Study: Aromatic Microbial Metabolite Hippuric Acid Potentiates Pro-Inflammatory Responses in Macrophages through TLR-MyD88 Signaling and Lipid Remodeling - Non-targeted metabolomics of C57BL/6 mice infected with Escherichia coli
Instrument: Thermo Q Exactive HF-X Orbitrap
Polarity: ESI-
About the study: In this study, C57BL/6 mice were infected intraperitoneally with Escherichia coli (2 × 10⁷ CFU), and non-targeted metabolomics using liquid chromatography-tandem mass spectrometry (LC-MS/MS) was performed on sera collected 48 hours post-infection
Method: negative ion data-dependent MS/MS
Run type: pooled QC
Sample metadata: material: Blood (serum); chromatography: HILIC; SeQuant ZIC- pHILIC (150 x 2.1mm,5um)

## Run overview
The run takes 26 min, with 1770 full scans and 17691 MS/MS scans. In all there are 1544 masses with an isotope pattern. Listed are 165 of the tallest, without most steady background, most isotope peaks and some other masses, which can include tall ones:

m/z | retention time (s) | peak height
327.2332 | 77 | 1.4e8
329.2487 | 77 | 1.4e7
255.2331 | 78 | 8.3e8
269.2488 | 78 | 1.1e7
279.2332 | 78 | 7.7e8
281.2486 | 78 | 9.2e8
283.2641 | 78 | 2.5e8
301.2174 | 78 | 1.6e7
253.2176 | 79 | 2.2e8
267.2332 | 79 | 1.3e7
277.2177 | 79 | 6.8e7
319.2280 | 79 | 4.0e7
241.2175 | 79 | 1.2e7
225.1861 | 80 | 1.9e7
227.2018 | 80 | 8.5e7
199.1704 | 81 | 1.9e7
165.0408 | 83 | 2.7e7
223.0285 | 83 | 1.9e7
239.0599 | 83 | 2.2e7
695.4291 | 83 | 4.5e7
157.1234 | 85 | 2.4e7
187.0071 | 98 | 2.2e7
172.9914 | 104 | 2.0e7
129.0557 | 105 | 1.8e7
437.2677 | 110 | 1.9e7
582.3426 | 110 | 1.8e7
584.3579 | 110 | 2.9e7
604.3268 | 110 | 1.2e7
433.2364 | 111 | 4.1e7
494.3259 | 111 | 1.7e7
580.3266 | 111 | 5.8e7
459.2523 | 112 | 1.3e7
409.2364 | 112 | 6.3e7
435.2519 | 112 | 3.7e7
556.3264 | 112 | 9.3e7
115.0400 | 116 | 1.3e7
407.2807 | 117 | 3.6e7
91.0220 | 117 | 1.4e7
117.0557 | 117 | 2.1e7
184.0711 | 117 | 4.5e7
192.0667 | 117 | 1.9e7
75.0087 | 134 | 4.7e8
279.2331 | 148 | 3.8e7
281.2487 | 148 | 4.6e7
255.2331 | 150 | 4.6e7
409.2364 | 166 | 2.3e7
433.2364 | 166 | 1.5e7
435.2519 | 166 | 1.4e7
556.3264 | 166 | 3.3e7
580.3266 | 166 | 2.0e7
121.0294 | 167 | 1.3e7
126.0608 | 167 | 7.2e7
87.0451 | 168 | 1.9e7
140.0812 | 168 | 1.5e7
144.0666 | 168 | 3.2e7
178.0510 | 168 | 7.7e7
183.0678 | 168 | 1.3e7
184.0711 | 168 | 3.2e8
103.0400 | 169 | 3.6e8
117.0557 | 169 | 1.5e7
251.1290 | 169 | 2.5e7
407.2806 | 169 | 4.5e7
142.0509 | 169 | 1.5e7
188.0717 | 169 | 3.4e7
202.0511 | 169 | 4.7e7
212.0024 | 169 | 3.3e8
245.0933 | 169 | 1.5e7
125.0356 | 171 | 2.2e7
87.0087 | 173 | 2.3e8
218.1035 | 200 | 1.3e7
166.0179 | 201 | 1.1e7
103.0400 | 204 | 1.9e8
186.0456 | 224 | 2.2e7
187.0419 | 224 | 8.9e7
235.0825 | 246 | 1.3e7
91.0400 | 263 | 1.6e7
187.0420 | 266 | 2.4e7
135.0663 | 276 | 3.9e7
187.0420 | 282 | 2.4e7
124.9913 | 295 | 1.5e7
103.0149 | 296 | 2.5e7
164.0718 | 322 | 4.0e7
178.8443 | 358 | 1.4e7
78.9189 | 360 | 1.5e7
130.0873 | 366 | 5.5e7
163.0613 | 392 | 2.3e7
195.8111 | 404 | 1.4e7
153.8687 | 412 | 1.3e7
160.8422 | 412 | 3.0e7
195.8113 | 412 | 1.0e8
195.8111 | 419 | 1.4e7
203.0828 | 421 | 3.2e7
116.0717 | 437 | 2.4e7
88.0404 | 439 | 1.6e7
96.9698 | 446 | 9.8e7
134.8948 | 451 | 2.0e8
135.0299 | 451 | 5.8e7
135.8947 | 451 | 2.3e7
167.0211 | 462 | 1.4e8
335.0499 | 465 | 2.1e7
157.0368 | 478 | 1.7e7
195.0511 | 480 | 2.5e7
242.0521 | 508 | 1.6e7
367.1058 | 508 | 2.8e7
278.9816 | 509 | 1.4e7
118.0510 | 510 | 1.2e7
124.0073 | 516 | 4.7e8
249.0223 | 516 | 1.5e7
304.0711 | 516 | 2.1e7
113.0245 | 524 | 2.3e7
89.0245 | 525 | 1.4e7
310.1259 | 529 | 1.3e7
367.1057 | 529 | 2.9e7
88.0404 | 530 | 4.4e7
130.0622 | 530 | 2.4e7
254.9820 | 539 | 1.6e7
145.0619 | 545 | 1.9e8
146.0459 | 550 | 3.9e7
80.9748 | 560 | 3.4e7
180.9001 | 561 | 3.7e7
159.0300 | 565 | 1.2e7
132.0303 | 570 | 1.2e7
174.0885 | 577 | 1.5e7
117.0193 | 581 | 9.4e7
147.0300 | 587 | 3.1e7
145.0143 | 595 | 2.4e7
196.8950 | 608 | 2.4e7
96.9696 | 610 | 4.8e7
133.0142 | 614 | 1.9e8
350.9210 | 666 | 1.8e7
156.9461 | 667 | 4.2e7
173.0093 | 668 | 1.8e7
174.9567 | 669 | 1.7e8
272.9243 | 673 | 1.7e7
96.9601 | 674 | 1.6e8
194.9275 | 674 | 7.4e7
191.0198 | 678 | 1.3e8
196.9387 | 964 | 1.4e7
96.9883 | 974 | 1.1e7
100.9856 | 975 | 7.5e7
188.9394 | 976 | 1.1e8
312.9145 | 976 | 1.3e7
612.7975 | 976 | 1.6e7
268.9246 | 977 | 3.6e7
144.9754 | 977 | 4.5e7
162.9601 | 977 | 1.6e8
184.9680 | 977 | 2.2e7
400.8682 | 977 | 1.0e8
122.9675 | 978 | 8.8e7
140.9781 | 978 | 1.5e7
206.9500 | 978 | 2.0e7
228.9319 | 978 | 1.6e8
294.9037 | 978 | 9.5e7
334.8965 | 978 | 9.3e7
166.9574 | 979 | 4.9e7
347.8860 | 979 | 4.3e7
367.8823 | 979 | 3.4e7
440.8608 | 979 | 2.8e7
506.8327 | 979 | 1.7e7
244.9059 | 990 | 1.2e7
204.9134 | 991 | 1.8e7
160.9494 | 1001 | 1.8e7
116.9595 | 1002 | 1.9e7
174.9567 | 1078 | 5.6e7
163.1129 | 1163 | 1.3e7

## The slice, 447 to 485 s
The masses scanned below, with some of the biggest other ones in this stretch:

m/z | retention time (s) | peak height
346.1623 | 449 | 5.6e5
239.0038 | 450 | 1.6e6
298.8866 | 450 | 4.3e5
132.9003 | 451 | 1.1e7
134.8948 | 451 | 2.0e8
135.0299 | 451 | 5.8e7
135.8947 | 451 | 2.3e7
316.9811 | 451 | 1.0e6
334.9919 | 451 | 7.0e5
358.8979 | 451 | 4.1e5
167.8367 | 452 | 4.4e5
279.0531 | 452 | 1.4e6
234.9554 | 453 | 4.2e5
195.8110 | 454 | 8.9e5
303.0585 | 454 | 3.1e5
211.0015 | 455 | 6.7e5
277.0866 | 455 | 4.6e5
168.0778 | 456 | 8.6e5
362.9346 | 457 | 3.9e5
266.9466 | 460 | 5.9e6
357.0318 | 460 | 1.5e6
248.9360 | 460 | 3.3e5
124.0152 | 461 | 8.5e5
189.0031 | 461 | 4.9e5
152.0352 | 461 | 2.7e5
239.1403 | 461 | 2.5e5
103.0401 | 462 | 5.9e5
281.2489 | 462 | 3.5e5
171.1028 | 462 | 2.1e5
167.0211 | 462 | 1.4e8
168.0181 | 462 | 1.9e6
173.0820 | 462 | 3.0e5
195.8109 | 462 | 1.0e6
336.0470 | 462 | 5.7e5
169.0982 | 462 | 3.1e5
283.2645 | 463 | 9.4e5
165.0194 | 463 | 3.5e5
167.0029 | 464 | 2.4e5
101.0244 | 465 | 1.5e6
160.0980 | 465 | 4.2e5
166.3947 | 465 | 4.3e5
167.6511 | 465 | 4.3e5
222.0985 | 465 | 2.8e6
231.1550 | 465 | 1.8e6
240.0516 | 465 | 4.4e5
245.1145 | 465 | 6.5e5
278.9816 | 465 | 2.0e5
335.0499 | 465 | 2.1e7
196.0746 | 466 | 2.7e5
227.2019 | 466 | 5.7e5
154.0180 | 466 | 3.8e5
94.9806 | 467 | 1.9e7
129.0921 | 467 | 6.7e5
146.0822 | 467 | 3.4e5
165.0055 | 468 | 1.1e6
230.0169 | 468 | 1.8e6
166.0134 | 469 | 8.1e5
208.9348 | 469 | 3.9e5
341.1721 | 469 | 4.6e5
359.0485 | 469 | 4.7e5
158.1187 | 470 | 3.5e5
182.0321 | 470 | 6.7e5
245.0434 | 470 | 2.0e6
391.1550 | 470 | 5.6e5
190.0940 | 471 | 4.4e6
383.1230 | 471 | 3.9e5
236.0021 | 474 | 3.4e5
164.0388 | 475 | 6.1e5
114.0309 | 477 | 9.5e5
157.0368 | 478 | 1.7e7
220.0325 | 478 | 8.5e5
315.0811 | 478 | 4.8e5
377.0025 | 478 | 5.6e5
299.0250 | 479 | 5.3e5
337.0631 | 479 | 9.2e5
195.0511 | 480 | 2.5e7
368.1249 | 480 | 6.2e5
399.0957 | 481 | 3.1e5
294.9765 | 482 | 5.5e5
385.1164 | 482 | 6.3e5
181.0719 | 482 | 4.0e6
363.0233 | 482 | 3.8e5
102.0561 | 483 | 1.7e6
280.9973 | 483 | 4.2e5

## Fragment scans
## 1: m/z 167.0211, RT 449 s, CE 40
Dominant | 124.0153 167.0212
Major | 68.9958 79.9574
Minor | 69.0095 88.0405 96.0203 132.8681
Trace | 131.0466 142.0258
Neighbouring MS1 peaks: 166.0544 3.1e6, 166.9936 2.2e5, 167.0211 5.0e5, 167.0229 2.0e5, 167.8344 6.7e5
[M-H]- of C5H4N4O3; a weak lead is Uric acid, O=c1[nH]c(=O)c2[nH]c(O)nc2[nH]1 or something close to it. The spectrum may be mixed.

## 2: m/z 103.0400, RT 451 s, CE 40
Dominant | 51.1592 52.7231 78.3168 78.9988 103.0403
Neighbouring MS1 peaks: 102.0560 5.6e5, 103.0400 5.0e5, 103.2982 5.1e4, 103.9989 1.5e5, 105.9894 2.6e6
Ion formula C4H7O3-; adduct and structure open. This scan alone may not settle the call. Some main peaks are unassigned, so the spectrum may be mixed.

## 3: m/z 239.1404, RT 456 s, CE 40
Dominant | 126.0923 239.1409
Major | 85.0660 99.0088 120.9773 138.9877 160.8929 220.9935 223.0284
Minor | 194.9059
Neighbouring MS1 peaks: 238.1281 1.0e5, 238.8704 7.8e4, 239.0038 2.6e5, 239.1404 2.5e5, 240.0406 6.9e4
Unknown. The spectrum may be mixed.

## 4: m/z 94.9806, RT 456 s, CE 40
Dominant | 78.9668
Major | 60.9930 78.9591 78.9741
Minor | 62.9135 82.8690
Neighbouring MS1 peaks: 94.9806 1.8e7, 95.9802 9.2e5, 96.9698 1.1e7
Likely inorganic or metal-containing ion. (p = 0.80)

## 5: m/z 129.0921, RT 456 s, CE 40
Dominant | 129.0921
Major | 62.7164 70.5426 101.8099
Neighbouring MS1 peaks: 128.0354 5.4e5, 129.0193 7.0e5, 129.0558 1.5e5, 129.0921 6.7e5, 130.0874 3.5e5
Tentative composition C7H13O2-. This scan alone may not settle the call. The spectrum may be mixed.

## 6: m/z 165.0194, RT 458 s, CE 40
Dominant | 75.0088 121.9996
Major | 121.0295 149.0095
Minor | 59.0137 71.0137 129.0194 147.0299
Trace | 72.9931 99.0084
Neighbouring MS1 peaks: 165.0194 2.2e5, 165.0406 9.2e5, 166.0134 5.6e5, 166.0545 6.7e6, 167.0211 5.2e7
Ion C8H5O4-, likely [M-H]- of C8H6O4; structure open. The spectrum may be mixed.

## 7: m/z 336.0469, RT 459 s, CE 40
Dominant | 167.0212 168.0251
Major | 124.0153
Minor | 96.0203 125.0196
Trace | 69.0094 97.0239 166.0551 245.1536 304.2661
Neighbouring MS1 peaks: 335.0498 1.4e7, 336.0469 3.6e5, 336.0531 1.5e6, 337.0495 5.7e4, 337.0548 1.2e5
Candidate ion formulas, none certain: C14H11FN3O4S-, score 0.08. The spectrum may be mixed.

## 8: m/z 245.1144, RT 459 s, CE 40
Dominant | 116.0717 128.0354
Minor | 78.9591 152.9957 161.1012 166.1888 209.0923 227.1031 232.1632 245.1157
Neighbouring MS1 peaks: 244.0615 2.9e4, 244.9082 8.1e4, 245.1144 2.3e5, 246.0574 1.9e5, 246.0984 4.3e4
Ion formula C10H17N2O5-; adduct and structure open. (p = 1.00). Likely class: Carboxylic acids and derivatives.
Peak assignments:
  m/z 116.0717 C5H10NO2-
  m/z 128.0354 C5H6NO3-
  m/z 209.0923 C10H13N2O3-
  m/z 227.1031 C10H15N2O4-
  m/z 245.1157 C10H17N2O5- precursor

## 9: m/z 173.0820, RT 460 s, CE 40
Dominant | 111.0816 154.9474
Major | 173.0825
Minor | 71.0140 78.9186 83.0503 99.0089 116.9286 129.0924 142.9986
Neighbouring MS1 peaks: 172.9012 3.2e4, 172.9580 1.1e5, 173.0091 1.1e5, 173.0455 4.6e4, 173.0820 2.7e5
Ion formula C8H13O4-; adduct and structure open. Some main peaks are unassigned, so the spectrum may be mixed. The spectrum may be mixed.

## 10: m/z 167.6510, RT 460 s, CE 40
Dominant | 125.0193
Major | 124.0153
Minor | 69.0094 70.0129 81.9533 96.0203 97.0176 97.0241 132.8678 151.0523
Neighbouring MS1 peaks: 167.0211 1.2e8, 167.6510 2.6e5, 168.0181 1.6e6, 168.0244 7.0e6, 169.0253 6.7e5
No annotation. The spectrum may be mixed.

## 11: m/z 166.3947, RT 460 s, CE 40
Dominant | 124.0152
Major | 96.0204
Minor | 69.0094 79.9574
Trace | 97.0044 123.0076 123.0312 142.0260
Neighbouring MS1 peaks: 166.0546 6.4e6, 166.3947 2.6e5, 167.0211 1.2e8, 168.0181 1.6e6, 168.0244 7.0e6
Unknown. The spectrum may be mixed.

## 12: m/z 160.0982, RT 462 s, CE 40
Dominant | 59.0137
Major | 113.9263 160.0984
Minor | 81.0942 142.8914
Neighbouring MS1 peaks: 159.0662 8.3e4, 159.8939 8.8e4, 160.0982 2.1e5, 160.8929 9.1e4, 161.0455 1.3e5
Ion C7H14NO3-, likely [M-H]- of C7H15NO3; structure open. (p = 0.82).
Peak assignments:
  m/z 59.0137 C2H3O2-
  m/z 160.0984 C7H14NO3- precursor

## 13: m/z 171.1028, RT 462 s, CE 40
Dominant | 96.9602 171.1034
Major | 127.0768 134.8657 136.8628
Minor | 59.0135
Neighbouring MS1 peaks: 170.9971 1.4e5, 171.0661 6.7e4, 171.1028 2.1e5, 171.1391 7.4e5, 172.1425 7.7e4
Tentative composition C9H15O3-. The spectrum may be mixed.

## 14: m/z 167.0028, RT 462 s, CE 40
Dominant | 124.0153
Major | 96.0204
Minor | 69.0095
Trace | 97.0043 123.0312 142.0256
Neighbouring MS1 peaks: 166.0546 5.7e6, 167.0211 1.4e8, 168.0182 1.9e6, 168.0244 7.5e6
No annotation. The spectrum may be mixed.

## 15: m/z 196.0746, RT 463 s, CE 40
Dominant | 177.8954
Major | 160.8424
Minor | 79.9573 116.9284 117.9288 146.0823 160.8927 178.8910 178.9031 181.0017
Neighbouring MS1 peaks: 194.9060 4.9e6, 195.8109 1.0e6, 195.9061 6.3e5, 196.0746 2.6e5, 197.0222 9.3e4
Elutes with scan 12, and together they fit one molecule, C7H15NO3, as [M-H]- there and [M+Cl]- here. That would make the ion C7H15ClNO3-.

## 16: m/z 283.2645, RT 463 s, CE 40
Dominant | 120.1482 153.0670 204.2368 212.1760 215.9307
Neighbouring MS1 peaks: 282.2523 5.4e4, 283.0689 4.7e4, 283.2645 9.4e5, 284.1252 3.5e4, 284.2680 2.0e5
Tentative composition C18H35O2-. Some main peaks are unassigned, so the spectrum may be mixed.

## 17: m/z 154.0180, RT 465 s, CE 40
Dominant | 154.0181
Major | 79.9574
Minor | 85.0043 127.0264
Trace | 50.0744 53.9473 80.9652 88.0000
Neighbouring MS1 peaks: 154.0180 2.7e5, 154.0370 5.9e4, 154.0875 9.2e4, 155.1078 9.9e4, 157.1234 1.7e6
Ion C3H8NO4S-, likely [M-H]- of C3H9NO4S; structure open. (p = 0.97).
Chance of each structure for C3H9NO4S [M-H]-:
  2-hydroxyethyl(methyl)sulfamic acid, CN(CCO)S(=O)(=O)O (0.06)
  2-[hydroxy(methyl)amino]ethanesulfonic acid, CN(O)CCS(=O)(=O)O (0.04)
  3-amino-2-hydroxypropane-1-sulfonic acid, NCC(O)CS(=O)(=O)O (0.03)
  none of these (0.87)
Peak assignments:
  m/z 80.9652 HO3S-
  m/z 154.0181 C3H8NO4S- precursor

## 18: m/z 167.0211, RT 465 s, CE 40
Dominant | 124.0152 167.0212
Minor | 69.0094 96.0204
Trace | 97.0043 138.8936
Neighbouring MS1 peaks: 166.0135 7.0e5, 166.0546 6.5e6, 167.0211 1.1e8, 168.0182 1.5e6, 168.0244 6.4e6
Ion formula C5H3N4O3-; adduct and structure open. (p = 1.00). Likely class: Imidazopyrimidines.
Peak assignments:
  m/z 69.0094 C2HN2O-
  m/z 96.0204 C3H2N3O-
  m/z 97.0043 C3HN2O2-
  m/z 124.0152 C4H2N3O2-
  m/z 167.0212 C5H3N4O3- precursor

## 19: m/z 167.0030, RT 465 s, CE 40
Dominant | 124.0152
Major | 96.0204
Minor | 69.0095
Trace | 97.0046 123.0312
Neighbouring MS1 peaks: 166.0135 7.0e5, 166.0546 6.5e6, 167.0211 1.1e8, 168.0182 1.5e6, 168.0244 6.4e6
Not annotated. The spectrum may be mixed.

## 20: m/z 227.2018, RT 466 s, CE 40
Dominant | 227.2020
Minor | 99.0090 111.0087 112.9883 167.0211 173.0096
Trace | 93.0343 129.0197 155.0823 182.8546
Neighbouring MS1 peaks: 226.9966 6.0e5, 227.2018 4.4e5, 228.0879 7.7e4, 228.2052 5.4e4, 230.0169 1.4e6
Ion C14H27O2-, likely [M-H]- of C14H28O2; structure open. The spectrum may be mixed.

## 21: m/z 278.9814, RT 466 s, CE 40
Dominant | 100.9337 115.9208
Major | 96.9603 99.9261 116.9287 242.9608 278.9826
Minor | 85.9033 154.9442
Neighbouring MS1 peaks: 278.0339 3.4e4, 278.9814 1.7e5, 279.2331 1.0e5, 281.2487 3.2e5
Likely inorganic or metal-containing ion. (p = 0.80)

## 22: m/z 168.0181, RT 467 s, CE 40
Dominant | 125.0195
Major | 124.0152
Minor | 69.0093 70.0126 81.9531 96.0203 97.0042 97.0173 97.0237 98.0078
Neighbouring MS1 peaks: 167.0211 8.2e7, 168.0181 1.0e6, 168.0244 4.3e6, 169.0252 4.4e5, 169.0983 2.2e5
No annotation. The spectrum may be mixed.

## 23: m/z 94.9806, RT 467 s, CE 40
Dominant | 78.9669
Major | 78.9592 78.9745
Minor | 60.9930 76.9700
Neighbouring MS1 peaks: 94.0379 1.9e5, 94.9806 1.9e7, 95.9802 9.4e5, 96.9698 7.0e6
Likely inorganic or metal-containing ion. (p = 0.80)

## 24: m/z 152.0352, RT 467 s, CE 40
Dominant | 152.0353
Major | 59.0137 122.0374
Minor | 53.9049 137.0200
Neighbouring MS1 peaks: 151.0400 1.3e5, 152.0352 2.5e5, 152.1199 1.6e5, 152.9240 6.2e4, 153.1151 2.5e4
Ion C7H6NO3-, likely [M-H]- of C7H7NO3; structure open. (p = 0.86).
Chance of each structure for C7H7NO3 [M-H]-:
  4-nitro-m-cresol, Cc1cc(O)ccc1[N+](=O)[O-] (0.32)
  none of these (0.68)
Peak assignments:
  m/z 59.0137 C2H3O2-
  m/z 152.0353 C7H6NO3- precursor

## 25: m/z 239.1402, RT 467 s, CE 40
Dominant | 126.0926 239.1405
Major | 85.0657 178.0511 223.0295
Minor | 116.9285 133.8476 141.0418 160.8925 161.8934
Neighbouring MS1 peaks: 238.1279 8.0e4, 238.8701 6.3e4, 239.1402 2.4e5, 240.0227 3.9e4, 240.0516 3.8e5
Tentative composition C12H19N2O3-.

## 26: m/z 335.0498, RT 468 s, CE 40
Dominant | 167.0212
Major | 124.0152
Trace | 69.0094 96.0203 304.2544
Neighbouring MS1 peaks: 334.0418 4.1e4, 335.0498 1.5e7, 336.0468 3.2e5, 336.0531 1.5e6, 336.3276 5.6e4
This mass peaks at the same time as that of scan 1, and together they fit one molecule, C5H4N4O3, as [M-H]- there and [2M-H]- here. So this ion is probably C10H7N8O6-.
Peak assignments:
  m/z 124.0152 C4H2N3O2-
  m/z 167.0212 C5H3N4O3-

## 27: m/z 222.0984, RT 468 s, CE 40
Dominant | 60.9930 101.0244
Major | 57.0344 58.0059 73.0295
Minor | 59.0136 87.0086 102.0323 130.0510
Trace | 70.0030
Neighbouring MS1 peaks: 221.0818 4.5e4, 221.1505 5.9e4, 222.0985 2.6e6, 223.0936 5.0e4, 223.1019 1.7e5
C8H16NO6- fits the precursor's mass; [M-H]- of C8H17NO6. Structure not assigned.
Peak assignments:
  m/z 57.0344 C3H5O-
  m/z 59.0136 C2H3O2-
  m/z 60.9930 CHO3-
  m/z 73.0295 C3H5O2-
  m/z 87.0086 C3H3O3-
  m/z 101.0244 C4H5O3-
  m/z 130.0510 C5H8NO3-

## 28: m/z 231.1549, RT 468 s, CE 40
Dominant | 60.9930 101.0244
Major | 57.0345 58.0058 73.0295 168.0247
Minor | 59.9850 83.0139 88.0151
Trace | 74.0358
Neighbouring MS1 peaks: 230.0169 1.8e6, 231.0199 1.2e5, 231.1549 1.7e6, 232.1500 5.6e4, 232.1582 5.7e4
Not annotated.

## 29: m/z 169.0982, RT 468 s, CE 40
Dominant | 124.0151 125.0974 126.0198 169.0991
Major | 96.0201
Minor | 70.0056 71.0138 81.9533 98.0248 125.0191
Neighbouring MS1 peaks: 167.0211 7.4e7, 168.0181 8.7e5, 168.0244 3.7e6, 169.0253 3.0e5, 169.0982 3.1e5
Tentative composition C8H13N2O2-. This scan alone may not settle the call. The spectrum may be mixed.

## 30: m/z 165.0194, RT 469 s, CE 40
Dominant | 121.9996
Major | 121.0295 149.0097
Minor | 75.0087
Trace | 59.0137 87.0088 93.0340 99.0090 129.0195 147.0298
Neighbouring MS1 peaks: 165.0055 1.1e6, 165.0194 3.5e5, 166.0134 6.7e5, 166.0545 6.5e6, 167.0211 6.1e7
Ion C8H5O4-, likely [M-H]- of C8H6O4; structure open. The spectrum may be mixed.

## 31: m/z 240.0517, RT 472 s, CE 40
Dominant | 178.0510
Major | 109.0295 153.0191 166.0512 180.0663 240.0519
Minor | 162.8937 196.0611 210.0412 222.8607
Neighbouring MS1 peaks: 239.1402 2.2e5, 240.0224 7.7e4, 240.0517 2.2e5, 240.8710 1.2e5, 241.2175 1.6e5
Ion C10H10NO6-, likely [M-H]- of C10H11NO6; structure open. (p = 1.00).
Chance of each structure for C10H11NO6 [M-H]-:
  N-(2,3-Dihydroxybenzoyl)-serine, O=C(NC(CO)C(=O)O)c1cccc(O)c1O (0.38)
  2-[(3,5-dihydroxybenzoyl)amino]-3-hydroxypropanoic acid, O=C(NC(CO)C(=O)O)c1cc(O)cc(O)c1 (0.05)
  2-[(3,4-dihydroxybenzoyl)amino]-3-hydroxypropanoic acid, O=C(NC(CO)C(=O)O)c1ccc(O)c(O)c1 (0.03)
  none of these (0.54)
Peak assignments:
  m/z 109.0295 C6H5O2-
  m/z 153.0191 C7H5O4-
  m/z 166.0512 C8H8NO3-
  m/z 178.0510 C9H8NO3-
  m/z 196.0611 C9H10NO4-
  m/z 210.0412 C9H8NO5-
  m/z 240.0519 C10H10NO6- precursor

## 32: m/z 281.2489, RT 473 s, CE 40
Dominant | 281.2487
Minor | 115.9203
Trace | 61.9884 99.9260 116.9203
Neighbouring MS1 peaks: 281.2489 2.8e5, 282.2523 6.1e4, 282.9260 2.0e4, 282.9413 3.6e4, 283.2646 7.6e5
Tentative composition C18H33O2-.

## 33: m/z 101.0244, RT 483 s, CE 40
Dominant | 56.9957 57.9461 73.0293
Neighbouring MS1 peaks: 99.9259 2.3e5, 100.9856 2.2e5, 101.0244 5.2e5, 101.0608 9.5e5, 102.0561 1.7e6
Ion formula C4H5O3-; adduct and structure open. The spectrum may be mixed.

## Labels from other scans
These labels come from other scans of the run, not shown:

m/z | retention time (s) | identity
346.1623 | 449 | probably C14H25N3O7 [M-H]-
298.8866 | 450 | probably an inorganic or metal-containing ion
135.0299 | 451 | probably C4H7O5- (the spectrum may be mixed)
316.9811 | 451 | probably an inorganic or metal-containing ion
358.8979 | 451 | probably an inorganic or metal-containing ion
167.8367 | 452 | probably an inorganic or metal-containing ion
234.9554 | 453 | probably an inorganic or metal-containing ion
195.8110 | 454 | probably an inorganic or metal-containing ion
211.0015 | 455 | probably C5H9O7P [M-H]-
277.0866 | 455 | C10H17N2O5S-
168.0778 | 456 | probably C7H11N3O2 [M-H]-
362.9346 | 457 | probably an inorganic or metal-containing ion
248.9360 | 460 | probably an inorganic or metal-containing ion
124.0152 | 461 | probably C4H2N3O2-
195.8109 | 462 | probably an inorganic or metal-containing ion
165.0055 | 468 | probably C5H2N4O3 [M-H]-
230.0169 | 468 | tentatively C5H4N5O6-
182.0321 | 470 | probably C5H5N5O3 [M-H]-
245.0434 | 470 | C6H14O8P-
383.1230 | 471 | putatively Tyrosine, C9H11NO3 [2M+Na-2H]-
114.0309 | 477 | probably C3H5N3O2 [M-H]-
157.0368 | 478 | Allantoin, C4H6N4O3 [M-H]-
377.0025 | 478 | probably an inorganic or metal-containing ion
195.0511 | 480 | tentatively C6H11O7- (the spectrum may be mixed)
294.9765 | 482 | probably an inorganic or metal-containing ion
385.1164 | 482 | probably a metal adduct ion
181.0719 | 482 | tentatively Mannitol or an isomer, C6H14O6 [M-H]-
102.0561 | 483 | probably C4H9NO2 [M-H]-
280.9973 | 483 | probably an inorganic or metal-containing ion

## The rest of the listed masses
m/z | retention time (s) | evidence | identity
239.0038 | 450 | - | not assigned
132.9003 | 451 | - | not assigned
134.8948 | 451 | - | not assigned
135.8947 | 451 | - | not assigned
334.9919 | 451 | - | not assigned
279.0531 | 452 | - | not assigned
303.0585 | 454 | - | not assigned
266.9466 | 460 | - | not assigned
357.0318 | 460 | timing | probably [2M+Na-2H]- of the molecule that gives 167.0211 (tentatively Uric acid or an isomer)
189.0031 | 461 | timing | probably [M+Na-2H]- of the molecule that gives 167.0211 (tentatively Uric acid or an isomer)
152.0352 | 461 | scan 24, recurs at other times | probably C7H7NO3 [M-H]- (perhaps background, or a peak's tail)
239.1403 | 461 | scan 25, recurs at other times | tentatively C12H19N2O3- (perhaps background, or a peak's tail)
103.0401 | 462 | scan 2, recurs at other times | probably C4H7O3- (the spectrum may be mixed) (perhaps background, or a peak's tail)
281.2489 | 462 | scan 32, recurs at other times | tentatively C18H33O2- (perhaps background, or a peak's tail)
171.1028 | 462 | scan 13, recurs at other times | tentatively C9H15O3- (the spectrum may be mixed) (perhaps background, or a peak's tail)
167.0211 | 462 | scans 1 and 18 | tentatively Uric acid or an isomer, C5H4N4O3 [M-H]- (the spectrum may be mixed)
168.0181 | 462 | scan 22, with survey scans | probably an isotope peak of 167.0211
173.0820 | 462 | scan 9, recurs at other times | probably C8H13O4- (the spectrum may be mixed) (perhaps background, or a peak's tail)
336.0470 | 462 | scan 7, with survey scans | probably an isotope peak of 335.0499
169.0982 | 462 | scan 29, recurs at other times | tentatively C8H13N2O2- (the spectrum may be mixed) (perhaps background, or a peak's tail)
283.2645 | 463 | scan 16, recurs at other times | tentatively C18H35O2- (the spectrum may be mixed) (perhaps background, or a peak's tail)
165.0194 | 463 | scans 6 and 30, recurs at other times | probably C8H6O4 [M-H]- (the spectrum may be mixed) (perhaps background, or a peak's tail)
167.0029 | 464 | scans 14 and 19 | not assigned
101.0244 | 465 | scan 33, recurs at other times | probably C4H5O3- (the spectrum may be mixed) (perhaps background, or a peak's tail)
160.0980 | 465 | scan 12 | probably C7H15NO3 [M-H]-
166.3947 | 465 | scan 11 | not assigned
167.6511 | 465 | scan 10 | not assigned
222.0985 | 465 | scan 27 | probably C8H17NO6 [M-H]-
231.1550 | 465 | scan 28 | not assigned
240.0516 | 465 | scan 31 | probably C10H11NO6 [M-H]-
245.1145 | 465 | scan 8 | C10H17N2O5-
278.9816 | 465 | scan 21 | probably an inorganic or metal-containing ion
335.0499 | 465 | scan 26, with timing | probably [2M-H]- of the molecule that gives 167.0211 (tentatively Uric acid or an isomer)
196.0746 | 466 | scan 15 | probably C7H15ClNO3- (the spectrum may be mixed)
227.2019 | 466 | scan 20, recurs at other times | probably C14H28O2 [M-H]- (the spectrum may be mixed) (perhaps background, or a peak's tail)
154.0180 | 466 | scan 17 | probably C3H9NO4S [M-H]-
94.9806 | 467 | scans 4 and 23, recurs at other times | probably an inorganic or metal-containing ion (perhaps background, or a peak's tail)
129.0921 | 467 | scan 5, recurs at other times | tentatively C7H13O2- (the spectrum may be mixed) (perhaps background, or a peak's tail)
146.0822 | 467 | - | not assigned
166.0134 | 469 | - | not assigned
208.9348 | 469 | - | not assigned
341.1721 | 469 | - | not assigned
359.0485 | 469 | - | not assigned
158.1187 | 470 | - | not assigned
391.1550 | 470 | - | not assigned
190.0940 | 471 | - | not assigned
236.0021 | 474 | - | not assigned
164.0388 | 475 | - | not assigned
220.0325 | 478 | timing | probably [M+NO3]- of the molecule that gives 157.0368 (Allantoin)
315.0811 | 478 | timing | probably [2M-H]- of the molecule that gives 157.0368 (Allantoin)
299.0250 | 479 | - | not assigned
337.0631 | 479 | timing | probably [2M+Na-2H]- of the molecule that gives 157.0368 (Allantoin)
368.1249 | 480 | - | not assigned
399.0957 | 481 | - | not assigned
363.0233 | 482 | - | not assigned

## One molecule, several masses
- At 462 s, 4 masses probably come from one molecule, tentatively Uric acid or an isomer (C5H4N4O3): 167.0211 [M-H]-, 189.0031 [M+Na-2H]-, 335.0499 [2M-H]- and 357.0318 [2M+Na-2H]-.
- At 478 s, 4 masses probably come from one molecule, Allantoin (C4H6N4O3): 157.0368 [M-H]-, 220.0325 [M+NO3]-, 315.0811 [2M-H]- and 337.0631 [2M+Na-2H]-.